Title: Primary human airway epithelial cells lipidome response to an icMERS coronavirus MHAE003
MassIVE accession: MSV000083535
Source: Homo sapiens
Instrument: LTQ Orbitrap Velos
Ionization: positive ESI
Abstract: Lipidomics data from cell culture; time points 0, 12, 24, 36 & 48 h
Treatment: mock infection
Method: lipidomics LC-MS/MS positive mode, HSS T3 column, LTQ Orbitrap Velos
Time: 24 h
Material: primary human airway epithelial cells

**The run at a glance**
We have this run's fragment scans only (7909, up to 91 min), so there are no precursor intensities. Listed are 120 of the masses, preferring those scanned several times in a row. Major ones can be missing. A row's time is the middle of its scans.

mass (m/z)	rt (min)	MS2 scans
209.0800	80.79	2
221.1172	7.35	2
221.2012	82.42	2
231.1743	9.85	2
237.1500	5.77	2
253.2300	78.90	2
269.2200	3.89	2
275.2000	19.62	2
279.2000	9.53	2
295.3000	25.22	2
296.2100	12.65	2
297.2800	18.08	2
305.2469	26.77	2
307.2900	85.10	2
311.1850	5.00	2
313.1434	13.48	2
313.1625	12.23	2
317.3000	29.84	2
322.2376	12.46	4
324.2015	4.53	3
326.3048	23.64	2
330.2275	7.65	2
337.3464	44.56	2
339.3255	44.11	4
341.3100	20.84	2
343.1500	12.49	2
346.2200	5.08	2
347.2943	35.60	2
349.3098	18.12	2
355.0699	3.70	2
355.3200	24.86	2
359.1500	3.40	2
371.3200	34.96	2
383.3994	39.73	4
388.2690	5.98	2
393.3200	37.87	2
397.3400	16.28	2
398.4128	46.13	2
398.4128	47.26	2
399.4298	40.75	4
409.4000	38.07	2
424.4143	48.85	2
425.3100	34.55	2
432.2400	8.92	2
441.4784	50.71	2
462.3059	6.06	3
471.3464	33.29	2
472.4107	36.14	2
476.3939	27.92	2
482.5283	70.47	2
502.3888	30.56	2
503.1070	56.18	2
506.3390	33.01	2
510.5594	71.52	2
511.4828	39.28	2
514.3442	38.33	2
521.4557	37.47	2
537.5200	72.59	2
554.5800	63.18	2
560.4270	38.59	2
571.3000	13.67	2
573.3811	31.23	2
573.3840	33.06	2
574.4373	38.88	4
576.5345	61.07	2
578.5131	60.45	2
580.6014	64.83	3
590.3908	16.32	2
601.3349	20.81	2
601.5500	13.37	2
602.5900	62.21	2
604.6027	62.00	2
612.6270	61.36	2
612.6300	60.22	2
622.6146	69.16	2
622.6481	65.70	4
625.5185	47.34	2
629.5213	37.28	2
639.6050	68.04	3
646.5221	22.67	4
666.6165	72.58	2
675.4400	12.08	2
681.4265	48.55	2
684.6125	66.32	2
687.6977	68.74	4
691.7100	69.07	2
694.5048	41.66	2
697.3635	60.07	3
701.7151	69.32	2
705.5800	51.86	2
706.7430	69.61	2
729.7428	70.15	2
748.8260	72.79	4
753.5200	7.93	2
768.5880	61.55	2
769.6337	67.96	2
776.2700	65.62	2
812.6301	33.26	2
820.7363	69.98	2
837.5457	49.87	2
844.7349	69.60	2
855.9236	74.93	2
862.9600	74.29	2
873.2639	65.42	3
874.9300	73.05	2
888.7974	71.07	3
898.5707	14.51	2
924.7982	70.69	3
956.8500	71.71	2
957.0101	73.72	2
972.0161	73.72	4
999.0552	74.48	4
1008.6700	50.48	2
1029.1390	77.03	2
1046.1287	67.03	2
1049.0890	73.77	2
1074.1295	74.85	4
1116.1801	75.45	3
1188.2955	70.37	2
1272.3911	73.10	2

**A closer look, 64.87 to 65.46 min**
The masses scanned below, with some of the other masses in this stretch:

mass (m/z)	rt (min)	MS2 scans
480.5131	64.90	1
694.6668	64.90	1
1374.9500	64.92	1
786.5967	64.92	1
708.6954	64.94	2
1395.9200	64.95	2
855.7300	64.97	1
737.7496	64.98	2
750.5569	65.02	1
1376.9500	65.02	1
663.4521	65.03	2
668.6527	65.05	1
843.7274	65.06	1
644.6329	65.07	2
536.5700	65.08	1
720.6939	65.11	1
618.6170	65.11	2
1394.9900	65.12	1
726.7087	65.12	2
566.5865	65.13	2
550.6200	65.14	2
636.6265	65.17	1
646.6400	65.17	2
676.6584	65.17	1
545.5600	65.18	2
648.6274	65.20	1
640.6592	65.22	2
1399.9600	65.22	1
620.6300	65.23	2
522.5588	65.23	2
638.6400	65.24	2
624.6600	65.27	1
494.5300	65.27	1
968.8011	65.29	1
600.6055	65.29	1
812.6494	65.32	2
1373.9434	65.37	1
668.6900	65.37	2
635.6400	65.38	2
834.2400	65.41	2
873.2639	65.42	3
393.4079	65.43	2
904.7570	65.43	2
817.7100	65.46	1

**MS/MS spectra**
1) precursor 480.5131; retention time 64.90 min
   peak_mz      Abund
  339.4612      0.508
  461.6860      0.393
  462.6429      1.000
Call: Tentative composition C32H66NO+. This scan alone may not settle the call.

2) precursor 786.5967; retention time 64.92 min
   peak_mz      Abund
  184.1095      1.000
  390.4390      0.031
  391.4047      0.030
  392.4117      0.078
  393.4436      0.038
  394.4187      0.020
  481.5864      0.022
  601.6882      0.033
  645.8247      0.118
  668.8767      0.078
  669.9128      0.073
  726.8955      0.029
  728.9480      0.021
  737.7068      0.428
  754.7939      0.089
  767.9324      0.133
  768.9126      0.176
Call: Tentative composition C44H85NO8P+. This scan alone may not settle the call. Estimated probability 0.73.
Peaks:
m/z 184.1095 C6H19NO3P+

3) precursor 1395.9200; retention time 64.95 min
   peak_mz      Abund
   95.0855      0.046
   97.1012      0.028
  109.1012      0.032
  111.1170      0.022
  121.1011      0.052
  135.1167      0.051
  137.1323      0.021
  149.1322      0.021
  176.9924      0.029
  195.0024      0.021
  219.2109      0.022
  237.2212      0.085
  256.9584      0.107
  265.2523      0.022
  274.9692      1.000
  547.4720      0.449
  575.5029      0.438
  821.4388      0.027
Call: Ion C75H138NaO17P2+, likely [M+Na]+ of C75H138O17P2; structure open. Estimated probability 0.82. Likely class: Glycerophospholipids.
Peaks:
m/z 95.0855 C7H11+
m/z 121.1011 C9H13+
m/z 135.1167 C10H15+
m/z 237.2212 C16H29O+
m/z 256.9584 C3H8NaO8P2+
m/z 274.9692 C3H10NaO9P2+

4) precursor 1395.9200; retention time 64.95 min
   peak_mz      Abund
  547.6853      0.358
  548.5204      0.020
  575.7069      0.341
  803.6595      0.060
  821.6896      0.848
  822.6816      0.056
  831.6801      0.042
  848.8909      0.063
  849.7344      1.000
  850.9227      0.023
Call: Tentative composition C75H138NaO17P2+. This scan alone may not settle the call. Some main peaks are unassigned, so the spectrum may be mixed.

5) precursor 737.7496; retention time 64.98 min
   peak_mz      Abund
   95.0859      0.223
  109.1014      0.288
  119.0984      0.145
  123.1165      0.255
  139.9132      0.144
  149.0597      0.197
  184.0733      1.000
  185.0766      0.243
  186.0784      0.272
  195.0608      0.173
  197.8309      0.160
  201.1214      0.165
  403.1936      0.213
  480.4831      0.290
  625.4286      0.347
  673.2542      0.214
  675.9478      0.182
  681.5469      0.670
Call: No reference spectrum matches. No formula scored well. Small ions: 123.1165 C9H15+, 109.1014 C8H13+, 95.0859 C7H11+.

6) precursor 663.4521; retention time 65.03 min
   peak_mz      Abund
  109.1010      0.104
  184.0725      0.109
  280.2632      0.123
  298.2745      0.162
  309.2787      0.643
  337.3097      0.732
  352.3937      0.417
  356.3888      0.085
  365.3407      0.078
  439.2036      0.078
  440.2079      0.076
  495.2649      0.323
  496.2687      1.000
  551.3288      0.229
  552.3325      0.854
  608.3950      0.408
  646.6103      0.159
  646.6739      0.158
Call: Ion C42H64O4P+, likely [M+H]+ of C42H63O4P; structure open.

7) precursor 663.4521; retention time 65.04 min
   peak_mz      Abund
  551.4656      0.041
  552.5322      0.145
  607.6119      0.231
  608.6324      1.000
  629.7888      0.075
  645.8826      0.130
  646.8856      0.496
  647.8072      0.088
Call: The ion is C42H64O4P+. This scan alone may not settle the call. Some main peaks are unassigned, so the spectrum may be mixed.

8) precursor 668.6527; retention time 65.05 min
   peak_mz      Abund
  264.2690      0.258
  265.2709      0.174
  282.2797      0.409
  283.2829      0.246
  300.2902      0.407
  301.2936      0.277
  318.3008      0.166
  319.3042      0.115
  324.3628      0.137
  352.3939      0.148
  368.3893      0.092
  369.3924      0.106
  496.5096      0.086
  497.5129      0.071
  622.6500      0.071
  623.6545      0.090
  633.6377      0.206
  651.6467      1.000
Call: The ion is C42H86NO4+.

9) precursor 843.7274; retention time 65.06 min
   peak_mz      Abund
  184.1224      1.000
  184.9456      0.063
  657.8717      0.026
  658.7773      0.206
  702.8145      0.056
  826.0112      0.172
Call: Tentative composition C49H100N2O6P+. This scan alone may not settle the call.

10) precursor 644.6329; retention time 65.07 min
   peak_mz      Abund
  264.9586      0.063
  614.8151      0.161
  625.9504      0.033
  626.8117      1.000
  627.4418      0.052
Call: The ion is C43H82NO2+. This scan alone may not settle the call. Some main peaks are unassigned, so the spectrum may be mixed.

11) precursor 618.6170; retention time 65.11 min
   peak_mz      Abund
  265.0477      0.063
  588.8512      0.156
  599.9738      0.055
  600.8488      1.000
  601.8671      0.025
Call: The ion is C41H80NO2+. This scan alone may not settle the call. Some main peaks are unassigned, so the spectrum may be mixed.

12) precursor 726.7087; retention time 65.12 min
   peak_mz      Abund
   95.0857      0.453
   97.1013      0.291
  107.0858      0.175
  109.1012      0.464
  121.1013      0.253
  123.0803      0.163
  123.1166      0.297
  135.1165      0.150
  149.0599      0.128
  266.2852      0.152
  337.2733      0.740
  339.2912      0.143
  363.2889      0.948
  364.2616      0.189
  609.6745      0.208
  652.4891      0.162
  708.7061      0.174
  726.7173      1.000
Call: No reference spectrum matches. No formula scored well. Small ions: 135.1165 C10H15+, 123.1166 C9H15+, 121.1013 C9H13+, 109.1012 C8H13+, 107.0858 C8H11+, 97.1013 C7H13+, 95.0857 C7H11+.

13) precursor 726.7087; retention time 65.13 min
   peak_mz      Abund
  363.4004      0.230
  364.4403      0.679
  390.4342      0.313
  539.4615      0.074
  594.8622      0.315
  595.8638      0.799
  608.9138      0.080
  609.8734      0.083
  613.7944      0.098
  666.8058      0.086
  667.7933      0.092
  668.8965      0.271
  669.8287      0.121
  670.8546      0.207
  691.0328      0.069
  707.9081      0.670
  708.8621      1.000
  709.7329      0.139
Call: Tentative composition C49H92NO2+. Some main peaks are unassigned, so the spectrum may be mixed.

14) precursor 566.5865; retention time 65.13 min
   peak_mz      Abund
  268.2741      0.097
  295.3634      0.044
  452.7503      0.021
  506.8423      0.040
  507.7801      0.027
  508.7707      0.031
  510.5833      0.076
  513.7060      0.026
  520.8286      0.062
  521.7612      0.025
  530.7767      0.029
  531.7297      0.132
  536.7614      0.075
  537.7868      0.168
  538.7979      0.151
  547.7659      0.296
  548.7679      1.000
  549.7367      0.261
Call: The ion is C37H76NO2+. This scan alone may not settle the call.

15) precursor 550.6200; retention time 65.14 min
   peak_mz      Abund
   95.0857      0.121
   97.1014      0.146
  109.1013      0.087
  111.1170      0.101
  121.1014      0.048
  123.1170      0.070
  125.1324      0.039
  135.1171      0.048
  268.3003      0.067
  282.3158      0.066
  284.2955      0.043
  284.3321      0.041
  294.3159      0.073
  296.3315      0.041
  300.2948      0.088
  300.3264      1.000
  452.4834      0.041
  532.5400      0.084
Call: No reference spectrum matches. No formula scored well. Small ions: 123.1170 C9H15+, 111.1170 C8H15+, 109.1013 C8H13+, 97.1014 C7H13+, 95.0857 C7H11+.

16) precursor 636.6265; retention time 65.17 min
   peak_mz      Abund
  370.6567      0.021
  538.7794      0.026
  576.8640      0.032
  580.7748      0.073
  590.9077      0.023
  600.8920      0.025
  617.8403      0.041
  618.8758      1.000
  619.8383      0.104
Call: Tentative composition C41H82NO3+. This scan alone may not settle the call.

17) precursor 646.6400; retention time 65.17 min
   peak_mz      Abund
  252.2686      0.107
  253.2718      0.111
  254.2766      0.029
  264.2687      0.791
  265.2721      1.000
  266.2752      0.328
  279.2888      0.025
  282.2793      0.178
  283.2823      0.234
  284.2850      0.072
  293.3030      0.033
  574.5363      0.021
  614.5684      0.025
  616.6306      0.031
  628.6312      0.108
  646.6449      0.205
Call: Tentative composition C43H82NO2+. The selected precursor is its M+2 isotope peak.

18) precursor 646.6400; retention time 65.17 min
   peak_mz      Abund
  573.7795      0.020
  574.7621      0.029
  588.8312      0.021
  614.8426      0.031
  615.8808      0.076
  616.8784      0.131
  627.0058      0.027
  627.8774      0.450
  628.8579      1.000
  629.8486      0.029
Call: Tentative composition C43H82NO2+. The selected precursor is its M+2 isotope peak.

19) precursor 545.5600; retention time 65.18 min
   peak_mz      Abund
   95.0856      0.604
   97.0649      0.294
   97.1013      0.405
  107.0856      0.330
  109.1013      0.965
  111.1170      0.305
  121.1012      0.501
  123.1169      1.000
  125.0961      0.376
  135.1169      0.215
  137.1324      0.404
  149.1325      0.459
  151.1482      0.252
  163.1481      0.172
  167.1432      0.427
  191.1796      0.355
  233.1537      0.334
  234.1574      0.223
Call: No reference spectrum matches. No formula scored well. Small ions: 163.1481 C12H19+, 151.1482 C11H19+, 149.1325 C11H17+, 137.1324 C10H17+, 135.1169 C10H15+, 123.1169 C9H15+, 121.1012 C9H13+, 111.1170 C8H15+, 109.1013 C8H13+, 107.0856 C8H11+, 97.1013 C7H13+, 95.0856 C7H11+.

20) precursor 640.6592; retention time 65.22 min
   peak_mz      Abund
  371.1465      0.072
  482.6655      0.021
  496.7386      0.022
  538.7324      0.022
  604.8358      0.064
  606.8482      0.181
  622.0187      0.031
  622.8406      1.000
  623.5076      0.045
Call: Tentative composition C41H86NO3+. This scan alone may not settle the call. Some main peaks are unassigned, so the spectrum may be mixed.

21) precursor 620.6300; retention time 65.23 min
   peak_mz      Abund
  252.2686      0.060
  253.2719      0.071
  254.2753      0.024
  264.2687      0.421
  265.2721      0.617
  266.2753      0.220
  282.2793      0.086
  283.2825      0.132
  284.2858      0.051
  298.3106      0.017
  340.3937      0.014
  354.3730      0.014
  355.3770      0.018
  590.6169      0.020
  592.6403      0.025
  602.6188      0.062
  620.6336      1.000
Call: Likely inorganic or metal-containing ion. This scan alone may not settle the call. Estimated probability 0.78.

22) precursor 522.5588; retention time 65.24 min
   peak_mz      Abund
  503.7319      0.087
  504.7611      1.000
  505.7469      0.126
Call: The ion is C35H72NO+. This scan alone may not settle the call.

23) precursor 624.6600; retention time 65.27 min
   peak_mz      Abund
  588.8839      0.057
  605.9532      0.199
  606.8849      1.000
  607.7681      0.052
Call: Likely inorganic or metal-containing ion. This scan alone may not settle the call. Estimated probability 0.78.

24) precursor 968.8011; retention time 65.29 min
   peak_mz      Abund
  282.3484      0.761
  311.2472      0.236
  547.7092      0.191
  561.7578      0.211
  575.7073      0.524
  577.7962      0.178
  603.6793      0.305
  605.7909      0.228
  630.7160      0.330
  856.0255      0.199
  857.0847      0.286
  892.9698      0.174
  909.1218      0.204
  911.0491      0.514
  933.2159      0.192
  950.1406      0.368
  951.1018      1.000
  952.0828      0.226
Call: Tentative composition C57H111NO8P+. This scan alone may not settle the call.

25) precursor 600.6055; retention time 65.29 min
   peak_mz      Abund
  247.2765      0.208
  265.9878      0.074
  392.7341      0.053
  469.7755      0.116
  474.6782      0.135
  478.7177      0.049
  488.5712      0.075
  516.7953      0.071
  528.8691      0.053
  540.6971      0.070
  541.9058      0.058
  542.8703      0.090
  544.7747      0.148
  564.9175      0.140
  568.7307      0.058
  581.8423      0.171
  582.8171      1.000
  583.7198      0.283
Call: Tentative composition C41H78NO+. Another ion of the same compound would help confirm this.

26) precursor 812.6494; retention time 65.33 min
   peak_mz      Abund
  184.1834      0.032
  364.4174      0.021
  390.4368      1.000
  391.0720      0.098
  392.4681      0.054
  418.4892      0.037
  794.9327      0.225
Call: The ion is C47H91NO7P+. This scan alone may not settle the call. Some main peaks are unassigned, so the spectrum may be mixed.

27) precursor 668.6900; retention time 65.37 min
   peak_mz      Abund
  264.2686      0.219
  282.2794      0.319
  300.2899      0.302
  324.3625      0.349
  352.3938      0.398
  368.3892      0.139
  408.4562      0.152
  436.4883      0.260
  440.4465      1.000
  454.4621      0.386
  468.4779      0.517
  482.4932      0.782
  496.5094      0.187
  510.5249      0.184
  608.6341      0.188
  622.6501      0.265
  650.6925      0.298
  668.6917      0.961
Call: Tentative composition C43H90NO3+. Estimated probability 0.63.
Peaks:
m/z 264.2686 C18H34N+
m/z 282.2794 C18H36NO+
m/z 300.2899 C18H38NO2+
m/z 324.3625 C22H46N+
m/z 352.3938 C24H50N+
m/z 368.3892 C24H50NO+
m/z 408.4562 C28H58N+
m/z 436.4883 C30H62N+
m/z 440.4465 C28H58NO2+
m/z 454.4621 C29H60NO2+
m/z 468.4779 C30H62NO2+
m/z 482.4932 C31H64NO2+ loss of C12H26O
m/z 496.5094 C32H66NO2+ loss of C11H24O
m/z 510.5249 C33H68NO2+ loss of C10H22O
m/z 608.6341 C40H82NO2+ loss of C3H8O
m/z 622.6501 C41H84NO2+ loss of C2H6O
m/z 668.6917 C43H90NO3+ precursor

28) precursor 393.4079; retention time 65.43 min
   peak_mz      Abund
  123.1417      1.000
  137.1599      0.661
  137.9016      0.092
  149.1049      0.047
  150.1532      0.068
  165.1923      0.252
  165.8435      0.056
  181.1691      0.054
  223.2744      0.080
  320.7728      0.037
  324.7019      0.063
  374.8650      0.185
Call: The ion is C27H53O+. This scan alone may not settle the call. Some main peaks are unassigned, so the spectrum may be mixed.

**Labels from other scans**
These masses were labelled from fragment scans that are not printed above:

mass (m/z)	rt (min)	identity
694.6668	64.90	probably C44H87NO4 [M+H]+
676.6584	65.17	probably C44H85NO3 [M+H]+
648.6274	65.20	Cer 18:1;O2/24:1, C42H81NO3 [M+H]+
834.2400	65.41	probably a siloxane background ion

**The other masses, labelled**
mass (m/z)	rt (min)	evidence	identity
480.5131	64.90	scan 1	tentatively C32H66NO+
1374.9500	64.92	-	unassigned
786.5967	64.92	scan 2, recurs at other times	tentatively C44H85NO8P+ (perhaps background, or a peak's tail)
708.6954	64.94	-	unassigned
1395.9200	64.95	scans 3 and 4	probably C75H138O17P2 [M+Na]+
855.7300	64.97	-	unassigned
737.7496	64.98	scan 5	unassigned
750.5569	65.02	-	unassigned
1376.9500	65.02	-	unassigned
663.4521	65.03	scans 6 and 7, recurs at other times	probably C42H63O4P [M+H]+ (perhaps background, or a peak's tail)
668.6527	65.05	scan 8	probably C42H86NO4+
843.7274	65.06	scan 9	tentatively C49H100N2O6P+
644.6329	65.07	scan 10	probably C43H82NO2+ (the spectrum may be mixed)
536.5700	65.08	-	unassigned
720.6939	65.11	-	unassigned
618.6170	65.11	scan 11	probably C41H80NO2+ (the spectrum may be mixed)
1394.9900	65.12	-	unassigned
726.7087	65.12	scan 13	tentatively C49H92NO2+ (the spectrum may be mixed)
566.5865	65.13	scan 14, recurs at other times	probably C37H76NO2+ (perhaps background, or a peak's tail)
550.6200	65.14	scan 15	unassigned
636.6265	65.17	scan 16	tentatively C41H82NO3+
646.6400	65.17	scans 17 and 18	perhaps an isotope peak of C43H82NO2+
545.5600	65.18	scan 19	unassigned
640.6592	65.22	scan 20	tentatively C41H86NO3+ (the spectrum may be mixed)
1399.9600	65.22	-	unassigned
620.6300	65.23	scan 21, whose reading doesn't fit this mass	unassigned
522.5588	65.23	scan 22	probably C35H72NO+
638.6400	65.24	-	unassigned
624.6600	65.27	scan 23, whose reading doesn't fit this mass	unassigned
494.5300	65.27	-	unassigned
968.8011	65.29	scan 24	tentatively C57H111NO8P+
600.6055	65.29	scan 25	tentatively C41H78NO+
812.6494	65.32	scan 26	probably C47H91NO7P+ (the spectrum may be mixed)
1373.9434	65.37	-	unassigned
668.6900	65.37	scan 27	tentatively C43H90NO3+
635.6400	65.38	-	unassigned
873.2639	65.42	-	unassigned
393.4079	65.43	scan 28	probably C27H53O+ (the spectrum may be mixed)
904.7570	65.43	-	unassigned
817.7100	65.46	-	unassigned